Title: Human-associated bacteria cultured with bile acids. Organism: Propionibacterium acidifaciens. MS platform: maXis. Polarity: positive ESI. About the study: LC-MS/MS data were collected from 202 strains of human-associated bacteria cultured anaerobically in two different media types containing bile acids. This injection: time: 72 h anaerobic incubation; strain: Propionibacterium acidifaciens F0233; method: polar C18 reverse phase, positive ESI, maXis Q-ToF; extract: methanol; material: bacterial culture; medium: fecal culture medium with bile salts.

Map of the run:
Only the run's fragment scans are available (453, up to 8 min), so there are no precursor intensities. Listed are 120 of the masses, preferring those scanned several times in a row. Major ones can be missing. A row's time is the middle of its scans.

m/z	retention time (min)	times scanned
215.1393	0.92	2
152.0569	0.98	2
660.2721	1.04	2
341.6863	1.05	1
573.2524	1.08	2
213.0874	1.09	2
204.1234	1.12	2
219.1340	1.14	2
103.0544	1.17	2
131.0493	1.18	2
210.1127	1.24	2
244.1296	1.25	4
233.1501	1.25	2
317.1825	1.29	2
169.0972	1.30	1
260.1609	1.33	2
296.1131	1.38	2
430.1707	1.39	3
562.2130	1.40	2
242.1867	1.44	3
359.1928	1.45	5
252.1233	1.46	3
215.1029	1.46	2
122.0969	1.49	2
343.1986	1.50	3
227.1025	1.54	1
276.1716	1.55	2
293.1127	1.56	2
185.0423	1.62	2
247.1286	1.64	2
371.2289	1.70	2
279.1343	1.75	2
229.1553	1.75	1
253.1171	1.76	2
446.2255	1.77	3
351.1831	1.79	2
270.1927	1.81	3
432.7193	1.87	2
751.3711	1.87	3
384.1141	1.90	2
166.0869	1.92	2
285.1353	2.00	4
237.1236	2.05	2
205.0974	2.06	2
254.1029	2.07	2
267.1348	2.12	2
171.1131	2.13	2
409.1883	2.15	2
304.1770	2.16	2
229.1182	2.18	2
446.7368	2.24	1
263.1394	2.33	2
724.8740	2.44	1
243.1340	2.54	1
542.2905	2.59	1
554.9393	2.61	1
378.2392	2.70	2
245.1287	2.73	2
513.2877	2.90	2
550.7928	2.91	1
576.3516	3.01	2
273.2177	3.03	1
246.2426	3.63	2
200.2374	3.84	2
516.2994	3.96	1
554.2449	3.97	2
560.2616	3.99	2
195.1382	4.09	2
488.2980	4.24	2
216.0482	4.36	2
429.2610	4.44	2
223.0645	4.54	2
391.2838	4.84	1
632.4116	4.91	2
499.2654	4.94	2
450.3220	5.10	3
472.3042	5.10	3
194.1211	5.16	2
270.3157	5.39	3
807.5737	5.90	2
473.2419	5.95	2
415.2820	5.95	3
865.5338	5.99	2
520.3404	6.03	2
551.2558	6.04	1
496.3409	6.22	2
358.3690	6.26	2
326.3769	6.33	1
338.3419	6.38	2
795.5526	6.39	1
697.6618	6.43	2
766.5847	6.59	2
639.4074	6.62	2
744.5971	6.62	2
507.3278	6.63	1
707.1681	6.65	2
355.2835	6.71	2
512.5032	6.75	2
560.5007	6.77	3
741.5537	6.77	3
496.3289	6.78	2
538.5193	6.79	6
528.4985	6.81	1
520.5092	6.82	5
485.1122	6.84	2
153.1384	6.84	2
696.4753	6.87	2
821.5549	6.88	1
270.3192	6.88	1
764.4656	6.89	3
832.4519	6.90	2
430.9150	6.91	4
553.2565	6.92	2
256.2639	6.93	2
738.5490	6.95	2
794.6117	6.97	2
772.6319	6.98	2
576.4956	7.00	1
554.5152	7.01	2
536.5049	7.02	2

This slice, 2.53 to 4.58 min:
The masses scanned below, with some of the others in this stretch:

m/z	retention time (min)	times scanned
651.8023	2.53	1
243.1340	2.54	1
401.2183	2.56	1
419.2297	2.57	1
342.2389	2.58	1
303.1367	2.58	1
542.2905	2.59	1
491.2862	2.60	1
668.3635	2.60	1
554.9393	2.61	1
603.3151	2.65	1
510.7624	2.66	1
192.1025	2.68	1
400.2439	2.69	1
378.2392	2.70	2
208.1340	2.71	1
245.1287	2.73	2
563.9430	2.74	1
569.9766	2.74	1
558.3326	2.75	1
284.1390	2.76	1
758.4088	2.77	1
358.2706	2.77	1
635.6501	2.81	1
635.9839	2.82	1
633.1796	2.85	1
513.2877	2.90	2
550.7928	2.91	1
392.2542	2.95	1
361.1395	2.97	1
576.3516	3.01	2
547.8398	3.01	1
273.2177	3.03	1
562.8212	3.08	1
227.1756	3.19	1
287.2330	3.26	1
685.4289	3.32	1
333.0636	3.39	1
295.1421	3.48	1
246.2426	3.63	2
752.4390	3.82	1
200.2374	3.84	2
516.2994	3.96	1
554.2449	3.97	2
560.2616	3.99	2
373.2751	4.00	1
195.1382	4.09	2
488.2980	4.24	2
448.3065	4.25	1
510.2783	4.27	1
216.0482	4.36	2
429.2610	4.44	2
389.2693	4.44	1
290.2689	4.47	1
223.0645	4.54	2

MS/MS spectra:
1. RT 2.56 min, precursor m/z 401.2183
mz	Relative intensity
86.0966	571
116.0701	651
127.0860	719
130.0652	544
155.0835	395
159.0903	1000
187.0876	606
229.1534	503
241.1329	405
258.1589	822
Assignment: Ion C21H29N4O4+, likely [M+H]+ of C21H28N4O4; structure open. Likely class: Carboxylic acids and derivatives.
Peak formulas, by exact mass:
- 86.0966 = C5H12N+
- 116.0701 = C5H10NO2+
- 127.0860 = C6H11N2O+
- 130.0652 = C9H8N+
- 187.0876 = C11H11N2O+
- 229.1534 = C11H21N2O3+
- 241.1329 = C15H17N2O+
- 258.1589 = C15H20N3O+
Ranked candidates for C21H28N4O4 [M+H]+:
- CC(C)C(NC(=O)C(N)Cc1c[nH]c2ccccc12)C(=O)N1CCCC1C(=O)O, p=6%
- CC(C)C(N)C(=O)NC(Cc1c[nH]c2ccccc12)C(=O)N1CCCC1C(=O)O, p=4%
- not listed, p=90%

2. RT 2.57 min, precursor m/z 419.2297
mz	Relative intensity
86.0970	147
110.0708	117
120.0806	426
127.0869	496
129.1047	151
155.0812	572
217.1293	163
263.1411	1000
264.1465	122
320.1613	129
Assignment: Ion C21H31N4O5+, likely [M+H]+ of C21H30N4O5; structure open. This scan alone may not settle the call.
Peak formulas, by exact mass:
- 86.0970 = C5H12N+
- 110.0708 = C5H8N3+
- 120.0806 = C8H10N+
- 127.0869 = C6H11N2O+
- 155.0812 = C7H11N2O2+
- 217.1293 = C8H17N4O3+
- 320.1613 = C16H22N3O4+
Ranked candidates for C21H30N4O5 [M+H]+:
- CC(C)C(N)C(=O)NCC(=O)N1CCCC1C(=O)NC(Cc1ccccc1)C(=O)O (in silico), p=16%
- not listed, p=84%

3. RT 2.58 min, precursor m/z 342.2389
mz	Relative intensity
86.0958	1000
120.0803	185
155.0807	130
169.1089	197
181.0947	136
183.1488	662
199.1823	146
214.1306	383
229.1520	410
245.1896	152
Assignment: Ion C17H32N3O4+, likely [M+H]+ of C17H31N3O4; structure open. Likely class: Carboxylic acids and derivatives.
Peak formulas, by exact mass:
- 86.0958 = C5H12N+
- 120.0803 = C8H10N+
- 155.0807 = C7H11N2O2+
- 183.1488 = C10H19N2O+
- 245.1896 = C15H23N3+•
Ranked candidates for C17H31N3O4 [M+H]+:
- Pro-Ile-Ile, CCC(C)C(NC(=O)C(NC(=O)C1CCCN1)C(C)CC)C(=O)O, p=19%
- diprotin A, CCC(C)C(N)C(=O)N1CCCC1C(=O)NC(C(=O)O)C(C)CC, p=8%
- Leu-Pro-Ile, CCC(C)C(NC(=O)C1CCCN1C(=O)C(N)CC(C)C)C(=O)O, p=8%
- Ile-Pro-Leu, CCC(C)C(N)C(=O)N1CCCC1C(=O)NC(CC(C)C)C(=O)O, p=3%
- not listed, p=62%

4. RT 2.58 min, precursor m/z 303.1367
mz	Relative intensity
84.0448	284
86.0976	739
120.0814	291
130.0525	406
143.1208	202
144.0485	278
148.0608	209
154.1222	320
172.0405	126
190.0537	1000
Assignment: Ion formula probably C13H23N2O4S+. Likely class: Carboxylic acids and derivatives.
Peak formulas, by exact mass:
- 84.0448 = C4H6NO+
- 120.0814 = C8H10N+
- 130.0525 = C8H6N2+•
- 144.0485 = C6H10NOS+
- 148.0608 = C5H10NO4+
- 154.1222 = C9H16NO+
- 190.0537 = C7H12NO3S+

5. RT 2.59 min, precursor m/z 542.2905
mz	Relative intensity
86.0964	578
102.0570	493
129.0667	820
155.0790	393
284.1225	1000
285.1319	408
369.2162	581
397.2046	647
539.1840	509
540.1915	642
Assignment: Low-mass fragments fit 86.0964 C5H12N+. Commonly read as 86.0964 (leucine or isoleucine immonium), though other structures fit. No formula scored well. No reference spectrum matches.

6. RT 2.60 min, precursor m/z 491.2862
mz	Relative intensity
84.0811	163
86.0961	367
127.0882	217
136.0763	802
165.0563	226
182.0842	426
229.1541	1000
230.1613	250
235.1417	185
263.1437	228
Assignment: Ion formula probably C25H39N4O6+.
Peak formulas, by exact mass:
- 84.0811 = C5H10N+
- 86.0961 = C5H12N+
- 136.0763 = C8H10NO+
- 165.0563 = C12H7N+•
- 182.0842 = C12H10N2+•
- 229.1541 = C11H21N2O3+
- 263.1437 = C19H19O+
Ranked candidates for C25H38N4O6 [M+H]+:
- tyrosyl-l-valyl-l-prolyl-l-leucine, CC(C)CC(NC(=O)C1CCCN1C(=O)C(NC(=O)C(N)Cc1ccc(O)cc1)C(C)C)C(=O)O, p=32%
- CCC(C)C(NC(=O)C1CCCN1C(=O)C(NC(=O)C(N)Cc1ccc(O)cc1)C(C)C)C(=O)O (in silico), p=3%
- not listed, p=65%

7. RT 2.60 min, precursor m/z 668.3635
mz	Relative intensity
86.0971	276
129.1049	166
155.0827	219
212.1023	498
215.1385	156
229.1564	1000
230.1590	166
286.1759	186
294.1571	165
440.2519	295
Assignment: Ion C30H50N7O10+, likely [M+H]+ of C30H49N7O10; structure open. This scan alone may not settle the call.
Peak formulas, by exact mass:
- 86.0971 = C5H12N+
- 212.1023 = C9H14N3O3+
- 215.1385 = C10H19N2O3+
- 229.1564 = C14H19N3+•
- 294.1571 = C13H20N5O3+

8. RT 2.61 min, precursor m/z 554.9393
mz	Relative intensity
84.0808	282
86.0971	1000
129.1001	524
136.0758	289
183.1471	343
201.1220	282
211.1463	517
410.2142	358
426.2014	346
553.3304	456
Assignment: Low-mass fragments fit 136.0758 C8H10NO+, 86.0971 C5H12N+, 84.0808 C5H10N+. Commonly read as 136.0758 (tyrosine immonium), 86.0971 (leucine or isoleucine immonium), 84.0808 (lysine or pipecolate immonium), though other structures fit. No formula scored well. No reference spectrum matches.

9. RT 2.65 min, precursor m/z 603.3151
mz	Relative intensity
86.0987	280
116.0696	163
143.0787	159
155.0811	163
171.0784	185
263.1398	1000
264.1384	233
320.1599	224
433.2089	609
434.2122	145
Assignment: Ion C29H43N6O8+, likely [M+H]+ of C29H42N6O8; structure open. Likely class: Carboxylic acids and derivatives. This scan alone may not settle the call.
Peak formulas, by exact mass:
- 155.0811 = C7H11N2O2+
- 171.0784 = C10H9N3+•
- 263.1398 = C14H19N2O3+
- 264.1384 = C18H18NO+
- 320.1599 = C16H22N3O4+
- 433.2089 = C21H29N4O6+

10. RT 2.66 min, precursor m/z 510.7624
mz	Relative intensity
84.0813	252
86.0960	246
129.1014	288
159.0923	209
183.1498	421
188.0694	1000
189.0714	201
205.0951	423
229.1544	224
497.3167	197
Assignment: Low-mass fragments fit 86.0960 C5H12N+, 84.0813 C5H10N+. Commonly read as 86.0960 (leucine or isoleucine immonium), 84.0813 (lysine or pipecolate immonium), though other structures fit. No formula scored well. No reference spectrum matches.

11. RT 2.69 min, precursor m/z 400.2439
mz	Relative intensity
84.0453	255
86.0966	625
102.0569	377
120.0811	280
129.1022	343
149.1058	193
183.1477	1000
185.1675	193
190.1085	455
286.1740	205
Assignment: Ion formula probably C19H34N3O6+. This scan alone may not settle the call.

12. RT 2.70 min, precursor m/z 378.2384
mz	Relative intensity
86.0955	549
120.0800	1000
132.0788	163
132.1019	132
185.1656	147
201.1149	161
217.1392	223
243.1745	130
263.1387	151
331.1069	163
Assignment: Ion formula probably C20H32N3O4+.
Peak formulas, by exact mass:
- 86.0955 = C5H12N+
- 120.0800 = C8H10N+
- 132.1019 = C6H14NO2+
- 185.1656 = C10H21N2O+
- 201.1149 = C13H15NO+•
- 243.1745 = C17H23O+
- 263.1387 = C14H19N2O3+

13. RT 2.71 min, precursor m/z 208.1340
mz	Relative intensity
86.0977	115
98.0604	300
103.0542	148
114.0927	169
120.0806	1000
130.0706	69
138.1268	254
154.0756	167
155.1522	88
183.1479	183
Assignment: Ion formula C12H18NO2+; adduct and structure open. This scan alone may not settle the call.
Peak formulas, by exact mass:
- 98.0604 = C5H8NO+
- 103.0542 = C8H7+
- 120.0806 = C8H10N+
- 138.1268 = C9H16N+

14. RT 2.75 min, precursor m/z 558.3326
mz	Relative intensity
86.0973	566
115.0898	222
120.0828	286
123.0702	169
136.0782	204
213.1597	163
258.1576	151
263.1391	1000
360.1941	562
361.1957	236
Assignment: Likely Cc1cc(CCCC(CC(=O)NO)C(=O)NC(C(=O)NC(C)c2ccccc2)C(C)(C)C)ccc1-c1ccccc1 (C34H43N3O4, [M+H]+).

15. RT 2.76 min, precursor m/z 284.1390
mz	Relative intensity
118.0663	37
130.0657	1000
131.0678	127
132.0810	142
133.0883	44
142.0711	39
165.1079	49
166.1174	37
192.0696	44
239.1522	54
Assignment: [M+H]+ of C16H17N3O2; a weak lead is cyclo(L-Trp-L-Pro), O=C1NC(Cc2c[nH]c3ccccc23)C(=O)N2CCCC12 or something close to it.
Peak formulas, by exact mass:
- 130.0657 = C9H8N+
- 132.0810 = C9H10N+

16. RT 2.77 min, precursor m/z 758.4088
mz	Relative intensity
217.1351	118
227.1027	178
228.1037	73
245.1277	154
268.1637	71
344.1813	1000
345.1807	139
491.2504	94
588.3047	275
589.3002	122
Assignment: Ion C37H56N7O10+, likely [M+H]+ of C37H55N7O10; structure open. Likely class: Carboxylic acids and derivatives.
Peak formulas, by exact mass:
- 245.1277 = C14H17N2O2+
- 491.2504 = C24H35N4O7+
Ranked candidates for C37H55N7O10 [M+H]+:
- CC(NC(=O)C(N)C(C)C)C(=O)N1CCCC1C(=O)NC(Cc1ccccc1)C(=O)N1CCCC1C(=O)NC(CCC(=O)O)C(=O)NC(C(=O)O)C(C)C (in silico), p=22%
- not listed, p=78%

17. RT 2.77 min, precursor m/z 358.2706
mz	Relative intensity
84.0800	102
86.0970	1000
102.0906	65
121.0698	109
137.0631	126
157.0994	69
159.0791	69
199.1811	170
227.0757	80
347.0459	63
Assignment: Ion formula probably C18H36N3O4+.
Peak formulas, by exact mass:
- 84.0800 = C5H10N+
- 86.0970 = C5H12N+
- 102.0906 = C5H12NO+
- 199.1811 = C11H23N2O+
Ranked candidates for C18H35N3O4 [M+H]+:
- Leu-leu-leu, CC(C)CC(N)C(=O)NC(CC(C)C)C(=O)NC(CC(C)C)C(=O)O, p=22%
- Ile-Ile-Ile, CCC(C)C(N)C(=O)NC(C(=O)NC(C(=O)O)C(C)CC)C(C)CC, p=7%
- CC(C)CC(N)C(=O)NC(C(=O)NC(CC(C)C)C(=O)O)C(C)(C)C, p=5%
- Leu-Ile-Ile, CCC(C)C(NC(=O)C(NC(=O)C(N)CC(C)C)C(C)CC)C(=O)O, p=4%
- Leu-Leu-Ile, CCC(C)C(NC(=O)C(CC(C)C)NC(=O)C(N)CC(C)C)C(=O)O, p=4%
- not listed, p=58%

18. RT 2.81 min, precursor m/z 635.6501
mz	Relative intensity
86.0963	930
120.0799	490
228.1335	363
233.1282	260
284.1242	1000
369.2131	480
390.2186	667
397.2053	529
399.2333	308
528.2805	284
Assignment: Low-mass fragments fit 120.0799 C8H10N+, 86.0963 C5H12N+. Commonly read as 120.0799 (phenylalanine immonium), 86.0963 (leucine or isoleucine immonium), though other structures fit. No formula scored well. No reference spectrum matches.

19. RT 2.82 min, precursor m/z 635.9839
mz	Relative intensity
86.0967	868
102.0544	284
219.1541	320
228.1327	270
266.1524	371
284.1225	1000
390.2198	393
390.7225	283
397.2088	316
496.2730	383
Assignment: Low-mass fragments fit 102.0544 C4H8NO2+, 86.0967 C5H12N+. Commonly read as 86.0967 (leucine or isoleucine immonium), though other structures fit. No formula scored well. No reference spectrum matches.

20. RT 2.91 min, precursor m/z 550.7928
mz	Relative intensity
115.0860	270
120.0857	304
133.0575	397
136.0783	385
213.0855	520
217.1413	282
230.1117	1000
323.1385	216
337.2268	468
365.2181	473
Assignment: Low-mass fragments fit 115.0860 C5H11N2O+. No formula scored well. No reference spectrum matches.

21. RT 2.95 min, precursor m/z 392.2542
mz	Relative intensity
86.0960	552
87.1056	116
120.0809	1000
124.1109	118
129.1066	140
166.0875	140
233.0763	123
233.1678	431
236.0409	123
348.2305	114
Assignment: Ion formula probably C21H34N3O4+.

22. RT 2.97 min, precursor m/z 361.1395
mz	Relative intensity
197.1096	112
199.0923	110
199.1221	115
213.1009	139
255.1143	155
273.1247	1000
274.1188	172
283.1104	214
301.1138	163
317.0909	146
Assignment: Ion formula probably C18H21N2O6+.
Peak formulas, by exact mass:
- 199.1221 = C13H15N2+
- 255.1143 = C15H15N2O2+
- 273.1247 = C15H17N2O3+
- 274.1188 = C16H18O4+•
- 317.0909 = C16H15NO6+•

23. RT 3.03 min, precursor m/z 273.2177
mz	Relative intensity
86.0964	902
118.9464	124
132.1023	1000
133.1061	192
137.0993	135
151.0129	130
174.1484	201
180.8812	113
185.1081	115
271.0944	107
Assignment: Ion C14H29N2O3+, likely [M+H]+ of C14H28N2O3; structure open. Likely class: Carboxylic acids and derivatives.
Peak formulas, by exact mass:
- 86.0964 = C5H12N+
- 132.1023 = C6H14NO2+
- 174.1484 = C9H20NO2+
Ranked candidates for C14H28N2O3 [M+H]+:
- 2-(heptan-2-ylcarbamoylamino)hexanoic acid, CCCCCC(C)NC(=O)NC(CCCC)C(=O)O, p=8%
- 2-(5-methylhexylcarbamoylamino)hexanoic acid, CCCCC(NC(=O)NCCCCC(C)C)C(=O)O, p=6%
- 2-(3-ethylpentan-2-ylcarbamoylamino)hexanoic acid, CCCCC(NC(=O)NC(C)C(CC)CC)C(=O)O, p=6%
- not listed, p=80%

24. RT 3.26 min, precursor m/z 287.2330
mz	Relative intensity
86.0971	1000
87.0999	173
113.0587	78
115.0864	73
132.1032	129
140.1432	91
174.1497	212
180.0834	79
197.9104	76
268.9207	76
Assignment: Ion C15H31N2O3+, likely [M+H]+ of C15H30N2O3; structure open. Likely class: Carboxylic acids and derivatives.
Peak formulas, by exact mass:
- 86.0971 = C5H12N+
- 115.0864 = C5H11N2O+
- 140.1432 = C9H18N+
- 174.1497 = C9H20NO2+

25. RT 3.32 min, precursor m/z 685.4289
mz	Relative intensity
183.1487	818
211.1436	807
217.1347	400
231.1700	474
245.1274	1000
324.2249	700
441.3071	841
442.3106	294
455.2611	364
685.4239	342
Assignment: [M+H]+ of C36H56N6O7; a weak lead is CCC(C)C(NC(=O)C(NC(=O)C1CCCN1C(=O)C(Cc1ccccc1)NC(=O)C1CCCN1)C(C)CC)C(=O)NC(C(=O)O)C(C)C or something close to it. Likely class: Polypeptides.
Peak formulas, by exact mass:
- 183.1487 = C10H19N2O+
- 211.1436 = C11H19N2O2+
- 217.1347 = C13H17N2O+
- 231.1700 = C11H23N2O3+
- 245.1274 = C14H17N2O2+
- 324.2249 = C12H30N5O5+
- 441.3071 = C22H41N4O5+
- 455.2611 = C20H35N6O6+
- 685.4239 = precursor
Ranked candidates for C36H56N6O7 [M+H]+:
- CCC(C)C(NC(=O)C(NC(=O)C1CCCN1C(=O)C(Cc1ccccc1)NC(=O)C1CCCN1)C(C)CC)C(=O)NC(C(=O)O)C(C)C, p=15%
- not listed, p=85%

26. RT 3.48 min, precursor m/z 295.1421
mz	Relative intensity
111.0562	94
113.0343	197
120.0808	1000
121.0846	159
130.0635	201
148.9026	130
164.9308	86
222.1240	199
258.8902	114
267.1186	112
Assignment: Low-mass fragments fit 120.0808 C8H10N+, 113.0343 C4H5N2O2+, 111.0562 C5H7N2O+. Commonly read as 120.0808 (phenylalanine immonium), though other structures fit. No formula scored well. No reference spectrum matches.

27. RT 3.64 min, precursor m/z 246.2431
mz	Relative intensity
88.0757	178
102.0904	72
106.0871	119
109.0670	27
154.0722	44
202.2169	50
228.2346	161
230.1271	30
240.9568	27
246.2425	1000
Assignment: Ion formula C14H32NO2+; adduct and structure open. This scan alone may not settle the call.

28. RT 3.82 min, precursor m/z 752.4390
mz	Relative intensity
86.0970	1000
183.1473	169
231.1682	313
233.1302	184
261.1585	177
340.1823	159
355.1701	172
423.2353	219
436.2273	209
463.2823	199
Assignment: Low-mass fragments fit 86.0970 C5H12N+. Commonly read as 86.0970 (leucine or isoleucine immonium), though other structures fit. No formula scored well. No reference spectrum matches.

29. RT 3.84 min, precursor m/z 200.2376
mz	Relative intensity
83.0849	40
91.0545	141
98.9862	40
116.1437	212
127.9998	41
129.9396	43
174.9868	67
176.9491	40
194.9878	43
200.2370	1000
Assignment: Ion formula probably C13H30N+.

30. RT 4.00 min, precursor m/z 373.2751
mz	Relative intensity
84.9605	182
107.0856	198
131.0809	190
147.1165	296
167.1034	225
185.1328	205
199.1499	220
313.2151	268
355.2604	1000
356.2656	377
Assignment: Ion formula probably C24H37O3+. Some main peaks are unassigned, so the spectrum may be mixed.

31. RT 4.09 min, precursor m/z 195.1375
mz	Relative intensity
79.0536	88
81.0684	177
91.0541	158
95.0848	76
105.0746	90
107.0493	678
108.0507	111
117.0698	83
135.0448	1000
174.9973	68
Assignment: Ion C12H19O2+, likely [M+H]+ of C12H18O2; structure open.

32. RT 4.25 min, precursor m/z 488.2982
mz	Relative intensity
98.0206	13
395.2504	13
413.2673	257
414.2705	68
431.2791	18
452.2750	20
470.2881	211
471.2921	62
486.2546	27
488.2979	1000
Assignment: [M+Na]+ of C26H43NO6; probably glycocholic acid, CC(CCC(=O)NCC(=O)O)C1CCC2C3C(O)CC4CC(O)CCC4(C)C3CC(O)C12C or a near isomer. Likely class: Steroids and steroid derivatives.
Peak formulas, by exact mass:
- 98.0206 = C2H5NNaO2+
- 413.2673 = C24H38NaO4+
- 470.2881 = C26H41NNaO5+
- 488.2979 = precursor
Ranked candidates for C26H43NO6 [M+Na]+:
- glycocholic acid, CC(CCC(=O)NCC(=O)O)C1CCC2C3C(O)CC4CC(O)CCC4(C)C3CC(O)C12C, p=38%
- CC(CCC(=O)NCC(=O)O)C1CCC2C3CC(O)C4CC(O)CCC4(C)C3CC(O)C12C, p=11%
- CC(CCC(=O)NCC(=O)O)C1CCC2C3(O)CCC4CC(O)CCC4(C)C3CC(O)C12C, p=5%
- not listed, p=46%

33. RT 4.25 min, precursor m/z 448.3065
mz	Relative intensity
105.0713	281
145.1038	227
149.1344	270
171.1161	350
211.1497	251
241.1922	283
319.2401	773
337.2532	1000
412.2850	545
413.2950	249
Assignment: Ion formula C26H42NO5+; adduct and structure open.

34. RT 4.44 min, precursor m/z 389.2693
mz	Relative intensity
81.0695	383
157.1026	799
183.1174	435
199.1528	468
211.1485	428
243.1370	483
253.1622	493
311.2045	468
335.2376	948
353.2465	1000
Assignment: Ion formula C24H37O4+; adduct and structure open.

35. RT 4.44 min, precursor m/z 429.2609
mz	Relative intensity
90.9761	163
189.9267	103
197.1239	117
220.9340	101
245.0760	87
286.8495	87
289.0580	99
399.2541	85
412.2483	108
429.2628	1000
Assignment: Ion formula C24H38NaO5+; adduct and structure open. This scan alone may not settle the call.

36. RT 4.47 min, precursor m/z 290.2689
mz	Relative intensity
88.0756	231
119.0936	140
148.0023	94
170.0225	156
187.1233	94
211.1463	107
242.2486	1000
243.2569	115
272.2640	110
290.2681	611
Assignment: Ion C16H36NO3+, likely [M+H]+ of C16H35NO3; structure open.
Peak formulas, by exact mass:
- 88.0756 = C4H10NO+
- 242.2486 = C15H32NO+
- 290.2681 = precursor

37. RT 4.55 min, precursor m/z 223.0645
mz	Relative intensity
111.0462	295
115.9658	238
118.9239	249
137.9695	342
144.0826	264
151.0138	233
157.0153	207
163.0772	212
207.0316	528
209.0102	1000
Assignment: Ion formula probably C9H19S3+. This scan alone may not settle the call. Some main peaks are unassigned, so the spectrum may be mixed.

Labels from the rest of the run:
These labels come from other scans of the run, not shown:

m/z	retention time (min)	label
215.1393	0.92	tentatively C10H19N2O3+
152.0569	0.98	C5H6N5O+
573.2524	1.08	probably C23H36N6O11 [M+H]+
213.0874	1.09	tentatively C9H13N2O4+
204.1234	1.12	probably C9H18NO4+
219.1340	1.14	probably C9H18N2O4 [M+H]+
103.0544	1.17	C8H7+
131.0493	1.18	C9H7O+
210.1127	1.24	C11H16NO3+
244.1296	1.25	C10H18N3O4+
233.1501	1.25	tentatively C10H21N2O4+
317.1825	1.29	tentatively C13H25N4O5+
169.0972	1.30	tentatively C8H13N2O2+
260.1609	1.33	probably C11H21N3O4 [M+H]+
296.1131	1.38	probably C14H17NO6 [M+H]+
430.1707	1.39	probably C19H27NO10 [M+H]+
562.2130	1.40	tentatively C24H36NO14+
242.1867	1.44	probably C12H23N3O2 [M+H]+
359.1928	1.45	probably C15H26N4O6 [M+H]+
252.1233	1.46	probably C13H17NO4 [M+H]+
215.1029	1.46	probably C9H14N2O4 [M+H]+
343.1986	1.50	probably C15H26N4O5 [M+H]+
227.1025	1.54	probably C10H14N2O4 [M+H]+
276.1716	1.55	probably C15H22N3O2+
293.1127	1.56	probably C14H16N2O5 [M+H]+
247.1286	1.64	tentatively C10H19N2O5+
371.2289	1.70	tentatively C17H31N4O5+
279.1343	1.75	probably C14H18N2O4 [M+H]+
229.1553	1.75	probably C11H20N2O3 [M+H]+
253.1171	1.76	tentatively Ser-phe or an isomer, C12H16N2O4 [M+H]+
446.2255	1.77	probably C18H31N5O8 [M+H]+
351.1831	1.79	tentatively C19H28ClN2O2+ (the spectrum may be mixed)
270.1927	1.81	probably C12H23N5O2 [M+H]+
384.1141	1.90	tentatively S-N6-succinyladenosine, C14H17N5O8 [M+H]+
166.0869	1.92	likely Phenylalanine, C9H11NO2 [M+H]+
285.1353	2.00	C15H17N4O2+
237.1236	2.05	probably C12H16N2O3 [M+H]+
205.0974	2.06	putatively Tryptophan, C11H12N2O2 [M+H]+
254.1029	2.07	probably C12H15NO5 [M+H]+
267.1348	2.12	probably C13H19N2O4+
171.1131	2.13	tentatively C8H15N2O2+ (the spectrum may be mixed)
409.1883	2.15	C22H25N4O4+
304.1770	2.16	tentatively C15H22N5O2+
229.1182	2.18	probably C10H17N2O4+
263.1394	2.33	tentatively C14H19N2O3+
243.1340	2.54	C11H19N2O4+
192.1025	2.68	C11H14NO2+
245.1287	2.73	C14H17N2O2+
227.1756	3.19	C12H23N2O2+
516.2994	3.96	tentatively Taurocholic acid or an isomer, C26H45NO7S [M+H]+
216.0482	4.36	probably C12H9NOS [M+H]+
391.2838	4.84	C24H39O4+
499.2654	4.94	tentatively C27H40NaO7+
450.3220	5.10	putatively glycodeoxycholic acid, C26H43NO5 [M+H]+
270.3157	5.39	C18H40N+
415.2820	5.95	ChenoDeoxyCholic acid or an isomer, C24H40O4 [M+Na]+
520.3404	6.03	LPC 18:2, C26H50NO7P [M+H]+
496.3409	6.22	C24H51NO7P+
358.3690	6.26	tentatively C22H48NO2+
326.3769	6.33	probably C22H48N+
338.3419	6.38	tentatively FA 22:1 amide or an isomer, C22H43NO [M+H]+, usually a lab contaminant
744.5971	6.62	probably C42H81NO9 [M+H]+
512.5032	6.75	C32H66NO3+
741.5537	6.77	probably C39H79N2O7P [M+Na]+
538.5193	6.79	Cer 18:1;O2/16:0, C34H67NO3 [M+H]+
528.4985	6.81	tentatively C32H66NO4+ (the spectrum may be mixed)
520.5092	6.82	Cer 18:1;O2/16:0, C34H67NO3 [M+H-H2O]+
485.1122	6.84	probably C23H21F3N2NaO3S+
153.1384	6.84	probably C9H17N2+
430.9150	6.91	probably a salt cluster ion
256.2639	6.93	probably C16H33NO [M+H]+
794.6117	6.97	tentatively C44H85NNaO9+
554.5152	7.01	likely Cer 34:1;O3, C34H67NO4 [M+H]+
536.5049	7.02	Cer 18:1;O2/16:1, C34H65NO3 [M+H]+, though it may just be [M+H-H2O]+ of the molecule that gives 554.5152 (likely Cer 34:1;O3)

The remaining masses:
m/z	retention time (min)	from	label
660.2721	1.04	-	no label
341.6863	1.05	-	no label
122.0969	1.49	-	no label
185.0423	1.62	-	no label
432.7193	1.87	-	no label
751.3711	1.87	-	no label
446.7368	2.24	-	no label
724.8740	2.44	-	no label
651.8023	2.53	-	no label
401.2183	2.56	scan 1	probably C21H28N4O4 [M+H]+
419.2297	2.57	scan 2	probably C21H30N4O5 [M+H]+
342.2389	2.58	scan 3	probably C17H31N3O4 [M+H]+
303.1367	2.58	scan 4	tentatively C13H23N2O4S+
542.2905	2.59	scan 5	no label
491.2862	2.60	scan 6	tentatively C25H39N4O6+
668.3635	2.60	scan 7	probably C30H49N7O10 [M+H]+
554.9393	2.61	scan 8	no label
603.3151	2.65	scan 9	probably C29H42N6O8 [M+H]+
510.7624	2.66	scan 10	no label
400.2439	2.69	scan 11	tentatively C19H34N3O6+
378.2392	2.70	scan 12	tentatively C20H32N3O4+
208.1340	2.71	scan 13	probably C12H18NO2+
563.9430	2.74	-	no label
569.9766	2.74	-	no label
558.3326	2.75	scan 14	likely Cc1cc(CCCC(CC(=O)NO)C(=O)NC(C(=O)NC(C)c2ccccc2)C(C)(C)C)ccc1-c1ccccc1, C34H43N3O4 [M+H]+
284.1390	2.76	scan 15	tentatively cyclo(L-Trp-L-Pro) or an isomer, C16H17N3O2 [M+H]+
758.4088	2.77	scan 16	probably C37H55N7O10 [M+H]+
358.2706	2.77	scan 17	tentatively C18H36N3O4+
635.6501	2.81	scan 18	no label
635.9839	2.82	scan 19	no label
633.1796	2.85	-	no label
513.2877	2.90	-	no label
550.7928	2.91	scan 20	no label
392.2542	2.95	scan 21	tentatively C21H34N3O4+
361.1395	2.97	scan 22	tentatively C18H21N2O6+
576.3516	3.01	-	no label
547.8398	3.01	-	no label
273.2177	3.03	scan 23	probably C14H28N2O3 [M+H]+
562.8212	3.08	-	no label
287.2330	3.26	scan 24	probably C15H30N2O3 [M+H]+
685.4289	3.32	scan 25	tentatively CCC(C)C(NC(=O)C(NC(=O)C1CCCN1C(=O)C(Cc1ccccc1)NC(=O)C1CCCN1)C(C)CC)C(=O)NC(C(=O)O)C(C)C or an isomer, C36H56N6O7 [M+H]+
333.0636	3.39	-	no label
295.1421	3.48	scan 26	no label
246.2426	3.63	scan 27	probably C14H32NO2+
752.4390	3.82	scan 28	no label
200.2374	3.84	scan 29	tentatively C13H30N+
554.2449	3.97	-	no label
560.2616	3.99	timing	probably [M+2Na-H]+ of the molecule that gives 516.2994 (tentatively Taurocholic acid or an isomer)
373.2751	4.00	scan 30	tentatively C24H37O3+ (the spectrum may be mixed)
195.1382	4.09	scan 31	probably C12H18O2 [M+H]+
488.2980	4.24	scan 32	likely glycocholic acid or an isomer, C26H43NO6 [M+Na]+
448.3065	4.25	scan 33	probably C26H42NO5+
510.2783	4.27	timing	probably [M+2Na-H]+ of the molecule that gives 488.2980 (likely glycocholic acid or an isomer)
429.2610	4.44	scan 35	probably C24H38NaO5+
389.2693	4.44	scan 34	probably C24H37O4+
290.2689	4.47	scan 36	probably C16H35NO3 [M+H]+
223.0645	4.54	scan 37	tentatively C9H19S3+ (the spectrum may be mixed)
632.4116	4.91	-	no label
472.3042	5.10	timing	probably [M+Na]+ of the molecule that gives 450.3220 (putatively glycodeoxycholic acid)
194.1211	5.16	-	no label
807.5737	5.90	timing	probably [2M+Na]+ of the molecule that gives 415.2820 (ChenoDeoxyCholic acid or an isomer)
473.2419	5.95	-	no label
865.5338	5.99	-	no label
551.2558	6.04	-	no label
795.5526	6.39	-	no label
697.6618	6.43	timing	probably [2M+Na]+ of the molecule that gives 338.3419 (tentatively FA 22:1 amide or an isomer), usually a lab contaminant
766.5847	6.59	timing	probably [M+Na]+ of the molecule that gives 744.5971 (C42H81NO9)
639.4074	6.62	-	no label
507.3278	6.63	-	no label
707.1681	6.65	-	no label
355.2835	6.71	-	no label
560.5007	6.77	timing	probably [M+Na]+ of the molecule that gives 538.5193 (Cer 18:1;O2/16:0)
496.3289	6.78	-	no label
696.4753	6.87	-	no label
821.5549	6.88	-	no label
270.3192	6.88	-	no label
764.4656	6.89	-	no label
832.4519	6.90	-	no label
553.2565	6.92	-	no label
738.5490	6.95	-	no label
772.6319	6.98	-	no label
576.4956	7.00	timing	probably [M+Na]+ of the molecule that gives 554.5152 (likely Cer 34:1;O3)

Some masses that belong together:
- At 3.96 min, 2 masses probably come from one molecule, tentatively Taurocholic acid or an isomer (C26H45NO7S): 516.2994 [M+H]+ and 560.2616 [M+2Na-H]+.
- At 4.24 min, 2 masses probably come from one molecule, likely glycocholic acid or an isomer (C26H43NO6): 488.2980 [M+Na]+ and 510.2783 [M+2Na-H]+.
- At 5.10 min, 2 masses probably come from one molecule, putatively glycodeoxycholic acid (C26H43NO5): 450.3220 [M+H]+ and 472.3042 [M+Na]+.
- At 5.95 min, 2 masses probably come from one molecule, ChenoDeoxyCholic acid or an isomer (C24H40O4): 415.2820 [M+Na]+ and 807.5737 [2M+Na]+.
- At 6.38 min, 2 masses probably come from one molecule, tentatively FA 22:1 amide or an isomer (C22H43NO), usually a lab contaminant: 338.3419 [M+H]+ and 697.6618 [2M+Na]+.
- At 6.62 min, 2 masses probably come from one molecule, C42H81NO9: 744.5971 [M+H]+ and 766.5847 [M+Na]+.
- At 6.79 min, 2 masses probably come from one molecule, Cer 18:1;O2/16:0 (C34H67NO3): 538.5193 [M+H]+ and 560.5007 [M+Na]+.
- At 7.01 min, 2 masses probably come from one molecule, likely Cer 34:1;O3 (C34H67NO4): 554.5152 [M+H]+ and 576.4956 [M+Na]+.